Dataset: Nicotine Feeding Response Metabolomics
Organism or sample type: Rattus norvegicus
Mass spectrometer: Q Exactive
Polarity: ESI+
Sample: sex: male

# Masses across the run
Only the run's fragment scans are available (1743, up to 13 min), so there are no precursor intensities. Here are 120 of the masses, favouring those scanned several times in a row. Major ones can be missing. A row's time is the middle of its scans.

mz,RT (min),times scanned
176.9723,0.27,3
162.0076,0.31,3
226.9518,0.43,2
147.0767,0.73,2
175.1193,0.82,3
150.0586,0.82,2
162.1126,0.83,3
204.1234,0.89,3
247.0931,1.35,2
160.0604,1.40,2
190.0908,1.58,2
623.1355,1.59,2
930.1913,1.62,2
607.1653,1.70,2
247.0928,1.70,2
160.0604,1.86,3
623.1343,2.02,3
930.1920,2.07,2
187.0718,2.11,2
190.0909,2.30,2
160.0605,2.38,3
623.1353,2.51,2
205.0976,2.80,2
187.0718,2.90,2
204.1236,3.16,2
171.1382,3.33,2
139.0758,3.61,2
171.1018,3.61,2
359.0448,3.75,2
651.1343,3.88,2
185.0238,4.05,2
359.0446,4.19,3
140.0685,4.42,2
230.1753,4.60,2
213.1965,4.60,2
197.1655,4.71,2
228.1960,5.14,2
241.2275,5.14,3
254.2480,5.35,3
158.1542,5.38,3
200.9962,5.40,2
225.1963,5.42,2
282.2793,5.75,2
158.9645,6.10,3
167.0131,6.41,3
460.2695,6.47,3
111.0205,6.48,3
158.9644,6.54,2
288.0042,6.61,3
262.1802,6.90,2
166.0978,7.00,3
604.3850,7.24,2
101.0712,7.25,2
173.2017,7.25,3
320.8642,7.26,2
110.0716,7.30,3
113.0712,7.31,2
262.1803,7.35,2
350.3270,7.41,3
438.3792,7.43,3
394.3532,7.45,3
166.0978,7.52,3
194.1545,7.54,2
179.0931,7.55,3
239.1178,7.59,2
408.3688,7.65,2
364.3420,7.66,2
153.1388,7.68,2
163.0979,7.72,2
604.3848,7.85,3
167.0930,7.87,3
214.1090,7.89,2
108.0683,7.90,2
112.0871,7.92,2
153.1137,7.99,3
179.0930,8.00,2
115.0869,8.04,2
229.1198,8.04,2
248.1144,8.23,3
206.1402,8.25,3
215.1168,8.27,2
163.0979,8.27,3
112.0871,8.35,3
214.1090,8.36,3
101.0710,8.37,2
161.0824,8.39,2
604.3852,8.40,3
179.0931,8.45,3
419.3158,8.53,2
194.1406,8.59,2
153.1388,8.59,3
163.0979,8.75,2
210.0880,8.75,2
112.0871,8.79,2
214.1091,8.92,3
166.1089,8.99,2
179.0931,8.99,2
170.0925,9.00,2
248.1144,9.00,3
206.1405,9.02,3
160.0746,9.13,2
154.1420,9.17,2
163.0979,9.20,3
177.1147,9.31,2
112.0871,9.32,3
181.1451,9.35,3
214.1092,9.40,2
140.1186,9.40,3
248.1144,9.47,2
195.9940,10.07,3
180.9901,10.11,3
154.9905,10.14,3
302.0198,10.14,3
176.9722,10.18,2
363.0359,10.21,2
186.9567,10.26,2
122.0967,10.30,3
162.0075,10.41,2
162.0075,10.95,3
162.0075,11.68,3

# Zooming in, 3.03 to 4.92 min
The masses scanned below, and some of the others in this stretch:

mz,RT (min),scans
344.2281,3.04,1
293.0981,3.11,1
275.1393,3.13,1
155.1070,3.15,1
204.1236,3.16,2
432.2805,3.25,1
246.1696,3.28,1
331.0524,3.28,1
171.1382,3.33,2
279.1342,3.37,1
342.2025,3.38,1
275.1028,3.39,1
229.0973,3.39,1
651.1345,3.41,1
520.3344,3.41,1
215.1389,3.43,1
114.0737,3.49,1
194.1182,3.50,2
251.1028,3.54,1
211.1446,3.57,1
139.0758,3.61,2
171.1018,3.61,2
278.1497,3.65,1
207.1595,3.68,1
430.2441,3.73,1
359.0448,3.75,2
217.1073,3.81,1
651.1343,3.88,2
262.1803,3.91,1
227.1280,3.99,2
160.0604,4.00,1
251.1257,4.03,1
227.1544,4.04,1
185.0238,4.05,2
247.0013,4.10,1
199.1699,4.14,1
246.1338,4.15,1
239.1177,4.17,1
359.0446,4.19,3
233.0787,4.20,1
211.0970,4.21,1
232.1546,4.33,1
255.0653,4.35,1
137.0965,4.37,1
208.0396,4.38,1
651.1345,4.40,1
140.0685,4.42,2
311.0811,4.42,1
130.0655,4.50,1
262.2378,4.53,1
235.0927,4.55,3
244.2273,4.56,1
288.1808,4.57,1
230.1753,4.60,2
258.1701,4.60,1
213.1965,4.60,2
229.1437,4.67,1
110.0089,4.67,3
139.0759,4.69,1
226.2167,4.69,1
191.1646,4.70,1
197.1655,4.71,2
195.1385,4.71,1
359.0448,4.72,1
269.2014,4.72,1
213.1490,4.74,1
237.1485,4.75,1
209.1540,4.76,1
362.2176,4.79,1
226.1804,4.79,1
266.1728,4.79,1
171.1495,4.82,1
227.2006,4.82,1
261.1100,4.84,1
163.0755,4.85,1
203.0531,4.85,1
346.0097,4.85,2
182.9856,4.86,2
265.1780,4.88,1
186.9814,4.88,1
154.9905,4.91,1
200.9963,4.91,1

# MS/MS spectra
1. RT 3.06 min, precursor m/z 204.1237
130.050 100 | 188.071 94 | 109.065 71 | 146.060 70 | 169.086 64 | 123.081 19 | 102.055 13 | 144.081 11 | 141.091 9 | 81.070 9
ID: Ion formula C9H18NO4+; adduct and structure open.
Fragment ions:
169.086: C9H13O3+ (loss of H2O + NH3)
141.091: C8H13O2+ (loss of CH5NO2)
130.050: C5H8NO3+ (loss of C4H10O)
123.081: C8H11O+
109.065: C7H9O+
102.055: C4H8NO2+
81.070: C6H9+

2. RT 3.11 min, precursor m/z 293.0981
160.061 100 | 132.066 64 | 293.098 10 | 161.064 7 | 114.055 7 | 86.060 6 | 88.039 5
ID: Level 2: EDTA | C10H16N2O8 | [M+H]+ | O=C(O)CN(CCN(CC(=O)O)CC(=O)O)CC(=O)O A positional isomer or stereoisomer could give the same spectrum.
Fragment ions:
293.098: C10H17N2O8+ precursor
160.061: C6H10NO4+ (piece *CCN(CC(=O)O)CC(=O)O)
132.066: C5H10NO3+
114.055: C5H8NO2+
88.039: C3H6NO2+
86.060: C4H8NO+

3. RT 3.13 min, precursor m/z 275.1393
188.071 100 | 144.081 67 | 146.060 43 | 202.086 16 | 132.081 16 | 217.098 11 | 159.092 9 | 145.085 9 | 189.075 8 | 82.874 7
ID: Likely formula C15H18N2O3 ([M+H]+, ion C15H19N2O3+).
Ranked candidates for C15H18N2O3 [M+H]+:
21% CC(=O)CCNC(Cc1c[nH]c2ccccc12)C(=O)O (in silico)
79% other
Fragment ions:
217.098: C12H13N2O2+ (loss of C3H6O)
202.086: C12H12NO2+ (loss of C3H7NO)
188.071: C11H10NO2+ (loss of C4H9NO)
159.092: C10H11N2+
146.060: C9H8NO+
144.081: C10H10N+
132.081: C9H10N+

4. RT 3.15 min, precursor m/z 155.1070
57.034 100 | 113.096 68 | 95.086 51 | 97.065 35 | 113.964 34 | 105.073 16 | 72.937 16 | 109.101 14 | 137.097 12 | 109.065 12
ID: Likely formula C9H14O2 ([M+H]+, ion C9H15O2+).
Ranked candidates for C9H14O2 [M+H]+:
26% non-3-ene-2,7-dione, CCC(=O)CCC=CC(C)=O
15% 4-methyloct-3-ene-2,6-dione, CCC(=O)CC(C)=CC(C)=O
5% 4-methyloct-4-ene-3,6-dione, CCC(=O)C=C(C)C(=O)CC
54% other
Fragment ions:
137.097: C9H13O+ (loss of H2O)
113.096: C7H13O+ (loss of C2H2O)
109.101: C8H13+ (loss of CH2O2)
109.065: C7H9O+ (loss of C2H6O)
97.065: C6H9O+ (loss of C3H6O)
95.086: C7H11+ (loss of C2H4O2)
57.034: C3H5O+ (loss of C6H10O)

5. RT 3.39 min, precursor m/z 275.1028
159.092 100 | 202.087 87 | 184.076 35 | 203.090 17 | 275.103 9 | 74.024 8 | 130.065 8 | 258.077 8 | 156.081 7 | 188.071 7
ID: Level 4: C14H14N2O4 | [M+H]+.
Fragment ions:
275.103: C14H15N2O4+ precursor
258.077: C14H12NO4+ (loss of NH3)
202.087: C12H12NO2+ (loss of C2H3NO2)
188.071: C11H10NO2+ (loss of C3H5NO2)
184.076: C12H10NO+ (loss of C2H5NO3)
159.092: C10H11N2+
156.081: C11H10N+
130.065: C9H8N+
74.024: C2H4NO2+

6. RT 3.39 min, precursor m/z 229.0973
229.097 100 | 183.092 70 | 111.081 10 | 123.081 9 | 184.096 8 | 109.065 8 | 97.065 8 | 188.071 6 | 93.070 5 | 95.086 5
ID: Likely formula C13H12N2O2 ([M+H]+, ion C13H13N2O2+).
Ranked candidates for C13H12N2O2 [M+H]+:
34% CC1=NC(C(=O)O)Cc2c1[nH]c1ccccc21
17% 1,4,5,10-tetrahydrophenazine-1-carboxylic acid, O=C(O)C1C=CCC2=C1Nc1ccccc1N2
6% CC1=NCC(C(=O)O)c2c1[nH]c1ccccc21
43% other
Fragment ions:
229.097: C13H13N2O2+ precursor
188.071: C11H10NO2+ (loss of C2H3N)
183.092: C12H11N2+ (loss of CH2O2)
109.065: C7H9O+
97.065: C6H9O+
93.070: C7H9+

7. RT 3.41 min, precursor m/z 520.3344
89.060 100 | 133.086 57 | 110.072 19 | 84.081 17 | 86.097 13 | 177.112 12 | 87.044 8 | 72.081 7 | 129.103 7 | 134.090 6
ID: Ion formula C22H50NO12+; adduct and structure open.
Fragment ions:
177.112: C8H17O4+
133.086: C6H13O3+
89.060: C4H9O2+
87.044: C4H7O2+

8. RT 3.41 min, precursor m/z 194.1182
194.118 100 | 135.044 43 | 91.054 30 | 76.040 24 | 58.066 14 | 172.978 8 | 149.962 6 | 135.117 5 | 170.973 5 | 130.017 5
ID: Ion formula C11H16NO2+; adduct and structure open.
Fragment ions:
194.118: C11H16NO2+ precursor
135.117: C10H15+ (loss of CHNO2)
135.044: C8H7O2+ (loss of C3H9N)
91.054: C7H7+
76.040: C2H6NO2+
58.066: C3H8N+

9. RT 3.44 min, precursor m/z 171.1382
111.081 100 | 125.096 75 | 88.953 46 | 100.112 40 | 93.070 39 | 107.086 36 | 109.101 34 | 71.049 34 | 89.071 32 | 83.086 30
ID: Likely formula C10H18O2 ([M+H]+, ion C10H19O2+).
Fragment ions:
125.096: C8H13O+ (loss of C2H6O)
111.081: C7H11O+ (loss of C3H8O)
109.101: C8H13+ (loss of C2H6O2)
107.086: C8H11+
93.070: C7H9+
83.086: C6H11+ (loss of C4H8O2)
71.049: C4H7O+

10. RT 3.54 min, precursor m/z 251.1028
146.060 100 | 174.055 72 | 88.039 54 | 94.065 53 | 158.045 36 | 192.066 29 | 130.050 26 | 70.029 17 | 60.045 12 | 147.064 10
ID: Level 2: C12H14N2O4 | [M+H]+ | CC(=O)NC(CC(=O)c1ccccc1N)C(=O)O.
Fragment ions:
192.066: C10H10NO3+ (piece *C(CC(=O)c1ccccc1N)C(=O)O)
174.055: C10H8NO2+ (loss of C2H7NO2)
158.045: C6H8NO4+ (piece *C(=O)CC(NC(C)=O)C(=O)O)
146.060: C9H8NO+
130.050: C5H8NO3+ (piece *CC(NC(C)=O)C(=O)O)
94.065: C6H8N+ (piece *c1ccccc1N)
88.039: C3H6NO2+
70.029: C3H4NO+
60.045: C2H6NO+

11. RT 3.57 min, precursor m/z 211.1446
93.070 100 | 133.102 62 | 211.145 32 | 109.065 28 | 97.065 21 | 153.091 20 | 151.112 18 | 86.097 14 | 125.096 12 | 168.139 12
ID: Ion formula C11H19N2O2+; adduct and structure open.
Fragment ions:
211.145: C11H19N2O2+ precursor
168.139: C10H18NO+ (loss of HNCO)
153.091: C9H13O2+ (loss of C2H6N2)
151.112: C10H15O+ (loss of CH4N2O)
133.102: C10H13+ (loss of CH6N2O2)
125.096: C8H13O+ (loss of C3H6N2O)
109.065: C7H9O+
97.065: C6H9O+
93.070: C7H9+
86.097: C5H12N+

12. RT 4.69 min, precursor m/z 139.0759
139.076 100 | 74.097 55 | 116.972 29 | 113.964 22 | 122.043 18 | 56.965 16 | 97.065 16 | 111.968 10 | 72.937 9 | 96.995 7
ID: Mass differences fit C2H2O to 97.065. Fragments with one fitting formula: 97.065 C6H9O+, 74.097 C4H12N+.

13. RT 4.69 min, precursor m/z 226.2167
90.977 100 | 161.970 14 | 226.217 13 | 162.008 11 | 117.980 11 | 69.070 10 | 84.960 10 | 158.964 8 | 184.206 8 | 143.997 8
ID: Ion formula probably C14H28NO+. Another ion of the same compound would help confirm this. Some main peaks are unassigned, so the spectrum may be mixed.

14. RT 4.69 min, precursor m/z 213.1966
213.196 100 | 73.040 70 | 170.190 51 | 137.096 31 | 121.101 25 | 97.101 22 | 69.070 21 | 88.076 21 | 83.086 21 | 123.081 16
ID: Likely formula C12H24N2O ([M+H]+, ion C12H25N2O+).
Fragment ions:
213.196: C12H25N2O+ precursor
170.190: C11H24N+ (loss of HNCO)
121.101: C9H13+
97.101: C7H13+
88.076: C4H10NO+
83.086: C6H11+
73.040: C2H5N2O+
69.070: C5H9+

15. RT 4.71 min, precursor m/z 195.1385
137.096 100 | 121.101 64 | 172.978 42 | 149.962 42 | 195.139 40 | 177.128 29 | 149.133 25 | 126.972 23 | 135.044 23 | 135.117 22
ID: Likely formula C12H18O2 ([M+H]+, ion C12H19O2+).
Fragment ions:
195.139: C12H19O2+ precursor
177.128: C12H17O+ (loss of H2O)
149.133: C11H17+ (loss of CH2O2)
137.096: C9H13O+ (loss of C3H6O)
135.117: C10H15+ (loss of C2H4O2)
121.101: C9H13+ (loss of C3H6O2)

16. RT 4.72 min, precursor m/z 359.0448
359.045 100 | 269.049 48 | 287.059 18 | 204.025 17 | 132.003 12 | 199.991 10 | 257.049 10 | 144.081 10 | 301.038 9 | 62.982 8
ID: Candidate ion formulas, none certain: C15H11N4O5S+ 0.34. Fragments with one fitting formula: 144.081 C10H10N+.

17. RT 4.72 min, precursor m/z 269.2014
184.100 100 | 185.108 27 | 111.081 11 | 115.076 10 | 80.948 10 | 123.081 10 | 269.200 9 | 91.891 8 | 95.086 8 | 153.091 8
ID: [M+H]+ of C18H24N2; best candidate, uncertain: 6PPD, CC(C)CC(C)Nc1ccc(Nc2ccccc2)cc1.
Ranked candidates for C18H24N2 [M+H]+:
70% 6PPD, CC(C)CC(C)Nc1ccc(Nc2ccccc2)cc1
17% N-(4-Methylpentan-2-yl)-N-phenylbenzene-1,4-diamine, CC(C)CC(C)N(c1ccccc1)c1ccc(N)cc1
7% 4-N-(3-methylpentan-2-yl)-1-N-phenylbenzene-1,4-diamine, CCC(C)C(C)Nc1ccc(Nc2ccccc2)cc1
6% other
Fragment ions:
269.200: C18H25N2+ precursor
185.108: C12H13N2+ (loss of C6H12)
184.100: C12H12N2+•
95.086: C7H11+

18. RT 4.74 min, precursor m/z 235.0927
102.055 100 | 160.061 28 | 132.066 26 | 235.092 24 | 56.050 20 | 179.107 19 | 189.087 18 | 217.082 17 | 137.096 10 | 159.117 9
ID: [M+H]+ of C8H14N2O6; best candidate, uncertain: Ethylenediaminetriacetic acid, O=C(O)CNCCN(CC(=O)O)CC(=O)O. Class: Carboxylic acids and derivatives.
Ranked candidates for C8H14N2O6 [M+H]+:
68% Ethylenediaminetriacetic acid, O=C(O)CNCCN(CC(=O)O)CC(=O)O
32% other
Fragment ions:
235.092: C8H15N2O6+ precursor
217.082: C8H13N2O5+ (loss of H2O)
189.087: C7H13N2O4+ (loss of CH2O2)
160.061: C6H10NO4+ (loss of C2H5NO2)
132.066: C5H10NO3+
102.055: C4H8NO2+
56.050: C3H6N+

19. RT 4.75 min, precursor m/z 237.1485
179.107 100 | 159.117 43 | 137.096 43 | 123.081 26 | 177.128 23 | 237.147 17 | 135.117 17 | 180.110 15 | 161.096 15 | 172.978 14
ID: Likely formula C14H20O3 ([M+H]+, ion C14H21O3+).
Ranked candidates for C14H20O3 [M+H]+:
47% CC(=O)C=C(C)C12OOC(C=C1C)CC2(C)C
12% CC(=O)C=C(C)C12OC1(C)C1OC1CC2(C)C
10% 4-[5-(4-oxopentan-2-yl)furan-2-yl]pentan-2-one, CC(=O)CC(C)c1ccc(C(C)CC(C)=O)o1
31% other
Fragment ions:
237.147: C14H21O3+ precursor
179.107: C11H15O2+ (loss of C3H6O)
177.128: C12H17O+ (loss of C2H4O2)
161.096: C11H13O+ (loss of C3H8O2)
159.117: C12H15+ (loss of C2H6O3)
137.096: C9H13O+
135.117: C10H15+
123.081: C8H11O+

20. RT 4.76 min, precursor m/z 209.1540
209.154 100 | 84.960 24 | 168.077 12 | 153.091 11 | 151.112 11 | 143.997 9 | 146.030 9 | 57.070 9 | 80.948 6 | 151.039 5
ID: Ion formula C13H21O2+; adduct and structure open. This scan alone may not settle the call.

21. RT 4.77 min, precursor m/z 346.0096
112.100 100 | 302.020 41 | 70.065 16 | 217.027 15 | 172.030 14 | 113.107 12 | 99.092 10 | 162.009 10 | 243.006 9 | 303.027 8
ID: Mass differences fit CO2 to 302.020. Fragments with one fitting formula: 113.107 C6H13N2+, 99.092 C5H11N2+, 70.065 C4H8N+. Possible markers: 70.065 (proline immonium).

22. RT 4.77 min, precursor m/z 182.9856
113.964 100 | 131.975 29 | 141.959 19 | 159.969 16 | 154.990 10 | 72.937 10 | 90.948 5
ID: Likely inorganic or metal-containing ion.

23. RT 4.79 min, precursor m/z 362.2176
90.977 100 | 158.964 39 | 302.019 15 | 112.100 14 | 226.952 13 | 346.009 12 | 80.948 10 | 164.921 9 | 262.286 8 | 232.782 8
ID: Ion formula probably C17H32NO7+. This scan alone may not settle the call. Some main peaks are unassigned, so the spectrum may be mixed.

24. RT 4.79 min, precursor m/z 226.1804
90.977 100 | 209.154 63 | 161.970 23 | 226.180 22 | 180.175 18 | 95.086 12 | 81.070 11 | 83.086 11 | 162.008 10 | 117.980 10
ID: Ion formula C13H24NO2+; adduct and structure open. This scan alone may not settle the call.

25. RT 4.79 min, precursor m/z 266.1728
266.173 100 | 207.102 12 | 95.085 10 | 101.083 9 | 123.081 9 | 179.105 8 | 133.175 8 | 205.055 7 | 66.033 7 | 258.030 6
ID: Likely formula C13H25NO3 ([M+Na]+, ion C13H25NNaO3+). Another ion of the same compound would help confirm this.
Fragment ions:
266.173: C13H25NNaO3+ precursor
179.105: C9H16NaO2+ (loss of C4H9NO)
123.081: C8H11O+
95.085: C7H11+
66.033: C4H4N+

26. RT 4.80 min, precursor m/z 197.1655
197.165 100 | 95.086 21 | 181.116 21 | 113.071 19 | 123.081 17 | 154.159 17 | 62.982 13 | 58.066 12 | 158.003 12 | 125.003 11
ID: Ion formula probably C11H21N2O+. This spectrum alone may not be enough to confirm it.
Ranked candidates for C11H20N2O [M+H]+:
11% (1,7,7-trimethyl-2-bicyclo[2.2.1]heptanyl)urea, CC1(C)C2CCC1(C)C(NC(N)=O)C2
10% (1,3,3-trimethyl-2-bicyclo[2.2.1]heptanyl)urea, CC12CCC(C1)C(C)(C)C2NC(N)=O
79% other
Fragment ions:
197.165: C11H21N2O+ precursor
154.159: C10H20N+ (loss of HNCO)
123.081: C8H11O+ (loss of C3H10N2)
113.071: C5H9N2O+ (loss of C6H12)
95.086: C7H11+
58.066: C3H8N+

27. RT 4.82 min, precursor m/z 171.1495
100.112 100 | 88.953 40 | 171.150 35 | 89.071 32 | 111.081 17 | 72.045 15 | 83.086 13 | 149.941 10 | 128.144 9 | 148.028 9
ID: Likely formula C9H18N2O ([M+H]+, ion C9H19N2O+).
Ranked candidates for C9H18N2O [M+H]+:
20% 2-amino-N-cyclohexylpropanamide, CC(N)C(=O)NC1CCCCC1
80% other
Fragment ions:
171.150: C9H19N2O+ precursor
128.144: C8H18N+ (loss of HNCO)
111.081: C7H11O+ (loss of C2H8N2)
100.112: C6H14N+ (loss of C3H5NO)
89.071: C3H9N2O+ (loss of C6H10)
83.086: C6H11+ (loss of C3H8N2O)
72.045: C3H6NO+ (loss of C6H13N)

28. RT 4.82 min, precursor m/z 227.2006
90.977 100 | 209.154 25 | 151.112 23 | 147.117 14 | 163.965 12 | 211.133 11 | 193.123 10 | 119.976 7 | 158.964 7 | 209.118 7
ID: Ion formula C14H27O2+; adduct and structure open. This scan alone may not settle the call. Some main peaks are unassigned, so the spectrum may be mixed.

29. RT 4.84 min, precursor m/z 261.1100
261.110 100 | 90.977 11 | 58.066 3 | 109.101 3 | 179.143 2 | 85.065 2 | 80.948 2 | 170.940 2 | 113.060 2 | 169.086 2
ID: Ion formula probably C13H18NaO4+. Another ion of the same compound would help confirm this.

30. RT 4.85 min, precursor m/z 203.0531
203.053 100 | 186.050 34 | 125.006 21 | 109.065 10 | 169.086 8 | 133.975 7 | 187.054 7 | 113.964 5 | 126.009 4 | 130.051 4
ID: [M+H]+ of C12H10OS; best candidate, uncertain: Diphenylsulfoxide, [O-][S+](c1ccccc1)c1ccccc1. This scan alone may not settle the call.
Ranked candidates for C12H10OS [M+H]+:
69% Diphenylsulfoxide, [O-][S+](c1ccccc1)c1ccccc1
31% other
Fragment ions:
203.053: C12H11OS+ precursor
186.050: C12H10S+•
125.006: C6H5OS+ (loss of C6H6)

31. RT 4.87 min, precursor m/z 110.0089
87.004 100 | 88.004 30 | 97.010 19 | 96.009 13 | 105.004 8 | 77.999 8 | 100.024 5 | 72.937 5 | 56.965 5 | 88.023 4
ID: Probably not a sample metabolite as such: magnesium adduct ion, MgC3H4NO2+.

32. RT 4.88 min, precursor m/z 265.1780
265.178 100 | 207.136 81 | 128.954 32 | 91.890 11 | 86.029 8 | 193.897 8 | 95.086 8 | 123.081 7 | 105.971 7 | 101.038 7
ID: Ion formula probably C14H26NaO3+. This scan alone may not settle the call.
Fragment ions:
265.178: C14H26NaO3+ precursor
207.136: C11H20NaO2+ (loss of C3H6O)
123.081: C8H11O+
95.086: C7H11+

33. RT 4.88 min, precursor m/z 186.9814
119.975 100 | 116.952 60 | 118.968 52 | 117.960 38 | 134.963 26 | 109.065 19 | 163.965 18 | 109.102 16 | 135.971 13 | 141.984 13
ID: Likely inorganic or metal-containing ion.

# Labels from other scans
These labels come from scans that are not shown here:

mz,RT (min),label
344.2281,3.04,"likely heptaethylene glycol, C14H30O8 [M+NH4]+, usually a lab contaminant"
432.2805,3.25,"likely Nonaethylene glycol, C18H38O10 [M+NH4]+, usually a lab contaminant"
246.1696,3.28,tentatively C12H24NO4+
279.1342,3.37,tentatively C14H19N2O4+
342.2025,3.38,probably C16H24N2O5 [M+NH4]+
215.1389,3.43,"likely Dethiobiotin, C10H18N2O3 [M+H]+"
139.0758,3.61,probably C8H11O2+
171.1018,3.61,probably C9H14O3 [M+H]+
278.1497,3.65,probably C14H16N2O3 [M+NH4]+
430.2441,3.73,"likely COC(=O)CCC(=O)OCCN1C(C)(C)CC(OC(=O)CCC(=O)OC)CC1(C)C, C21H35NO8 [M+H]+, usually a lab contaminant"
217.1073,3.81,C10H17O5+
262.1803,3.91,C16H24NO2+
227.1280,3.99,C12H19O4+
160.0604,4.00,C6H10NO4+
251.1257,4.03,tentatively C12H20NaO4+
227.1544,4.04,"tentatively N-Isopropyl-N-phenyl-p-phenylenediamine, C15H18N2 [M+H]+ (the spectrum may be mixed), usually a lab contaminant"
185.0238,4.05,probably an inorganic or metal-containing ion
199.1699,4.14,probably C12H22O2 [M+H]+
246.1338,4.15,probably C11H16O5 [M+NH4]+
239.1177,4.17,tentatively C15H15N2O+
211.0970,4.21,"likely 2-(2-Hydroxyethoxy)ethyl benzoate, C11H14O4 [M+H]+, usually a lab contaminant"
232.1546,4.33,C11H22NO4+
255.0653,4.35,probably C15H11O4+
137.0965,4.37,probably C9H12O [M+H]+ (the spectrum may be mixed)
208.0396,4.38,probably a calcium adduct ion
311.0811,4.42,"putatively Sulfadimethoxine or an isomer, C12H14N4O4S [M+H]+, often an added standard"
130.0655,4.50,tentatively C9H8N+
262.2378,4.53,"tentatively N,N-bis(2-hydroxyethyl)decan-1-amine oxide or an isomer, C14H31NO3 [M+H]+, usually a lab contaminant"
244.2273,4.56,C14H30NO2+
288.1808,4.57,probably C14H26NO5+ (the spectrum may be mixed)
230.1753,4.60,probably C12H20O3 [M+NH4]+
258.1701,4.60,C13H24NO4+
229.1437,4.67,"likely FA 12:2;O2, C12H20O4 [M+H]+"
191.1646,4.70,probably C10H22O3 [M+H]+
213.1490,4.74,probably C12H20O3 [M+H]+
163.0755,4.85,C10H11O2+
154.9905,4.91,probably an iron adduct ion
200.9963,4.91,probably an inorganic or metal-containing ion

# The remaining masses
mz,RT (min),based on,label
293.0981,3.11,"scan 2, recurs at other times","putatively EDTA, C10H16N2O8 [M+H]+, usually a lab contaminant (perhaps background, or a peak's tail)"
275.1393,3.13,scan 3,probably C15H18N2O3 [M+H]+
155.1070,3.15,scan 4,probably C9H14O2 [M+H]+
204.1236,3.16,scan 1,C9H18NO4+
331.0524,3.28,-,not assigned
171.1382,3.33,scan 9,probably C10H18O2 [M+H]+
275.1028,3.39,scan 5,probably C14H14N2O4 [M+H]+
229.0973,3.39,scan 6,probably C13H12N2O2 [M+H]+
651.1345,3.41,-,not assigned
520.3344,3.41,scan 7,C22H50NO12+
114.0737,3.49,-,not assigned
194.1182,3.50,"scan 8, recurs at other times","C11H16NO2+ (perhaps background, or a peak's tail)"
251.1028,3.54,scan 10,"putatively CC(=O)NC(CC(=O)c1ccccc1N)C(=O)O, C12H14N2O4 [M+H]+"
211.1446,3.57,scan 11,C11H19N2O2+
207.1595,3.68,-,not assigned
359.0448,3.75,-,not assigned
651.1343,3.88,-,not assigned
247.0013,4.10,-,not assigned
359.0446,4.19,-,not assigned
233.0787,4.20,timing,"probably [M+Na]+ of the molecule that gives 211.0970 (likely 2-(2-Hydroxyethoxy)ethyl benzoate), usually a lab contaminant"
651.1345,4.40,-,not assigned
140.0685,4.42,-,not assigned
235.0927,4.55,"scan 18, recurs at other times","tentatively Ethylenediaminetriacetic acid, C8H14N2O6 [M+H]+ (perhaps background, or a peak's tail)"
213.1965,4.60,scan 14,probably C12H24N2O [M+H]+
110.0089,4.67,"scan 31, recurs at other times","probably a magnesium adduct ion (perhaps background, or a peak's tail)"
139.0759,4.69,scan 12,not assigned
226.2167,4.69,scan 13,tentatively C14H28NO+ (the spectrum may be mixed)
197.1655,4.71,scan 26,tentatively C11H21N2O+
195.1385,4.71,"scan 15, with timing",probably [M+H-H2O]+ of the molecule that gives 213.1490 (C12H20O3)
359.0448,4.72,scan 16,not assigned
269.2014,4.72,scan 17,"tentatively 6PPD, C18H24N2 [M+H]+, usually a lab contaminant"
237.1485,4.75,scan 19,probably C14H20O3 [M+H]+
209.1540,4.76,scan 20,probably C13H21O2+
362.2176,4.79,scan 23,tentatively C17H32NO7+ (the spectrum may be mixed)
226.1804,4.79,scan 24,probably C13H24NO2+
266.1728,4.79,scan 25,probably C13H25NO3 [M+Na]+
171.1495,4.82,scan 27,probably C9H18N2O [M+H]+
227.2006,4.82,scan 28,probably C14H27O2+ (the spectrum may be mixed)
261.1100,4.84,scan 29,tentatively C13H18NaO4+
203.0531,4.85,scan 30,"tentatively Diphenylsulfoxide, C12H10OS [M+H]+, usually a lab contaminant"
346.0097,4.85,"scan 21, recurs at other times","not assigned (perhaps background, or a peak's tail)"
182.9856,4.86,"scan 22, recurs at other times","probably an inorganic or metal-containing ion (perhaps background, or a peak's tail)"
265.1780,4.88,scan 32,tentatively C14H26NaO3+
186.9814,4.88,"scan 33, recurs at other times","probably an inorganic or metal-containing ion (perhaps background, or a peak's tail)"

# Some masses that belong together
- At 4.21 min, 2 masses probably come from one molecule, likely 2-(2-Hydroxyethoxy)ethyl benzoate (C11H14O4), usually a lab contaminant: 211.0970 [M+H]+ and 233.0787 [M+Na]+.
- At 4.74 min, 2 masses probably come from one molecule, C12H20O3: 213.1490 [M+H]+ and 195.1385 [M+H-H2O]+.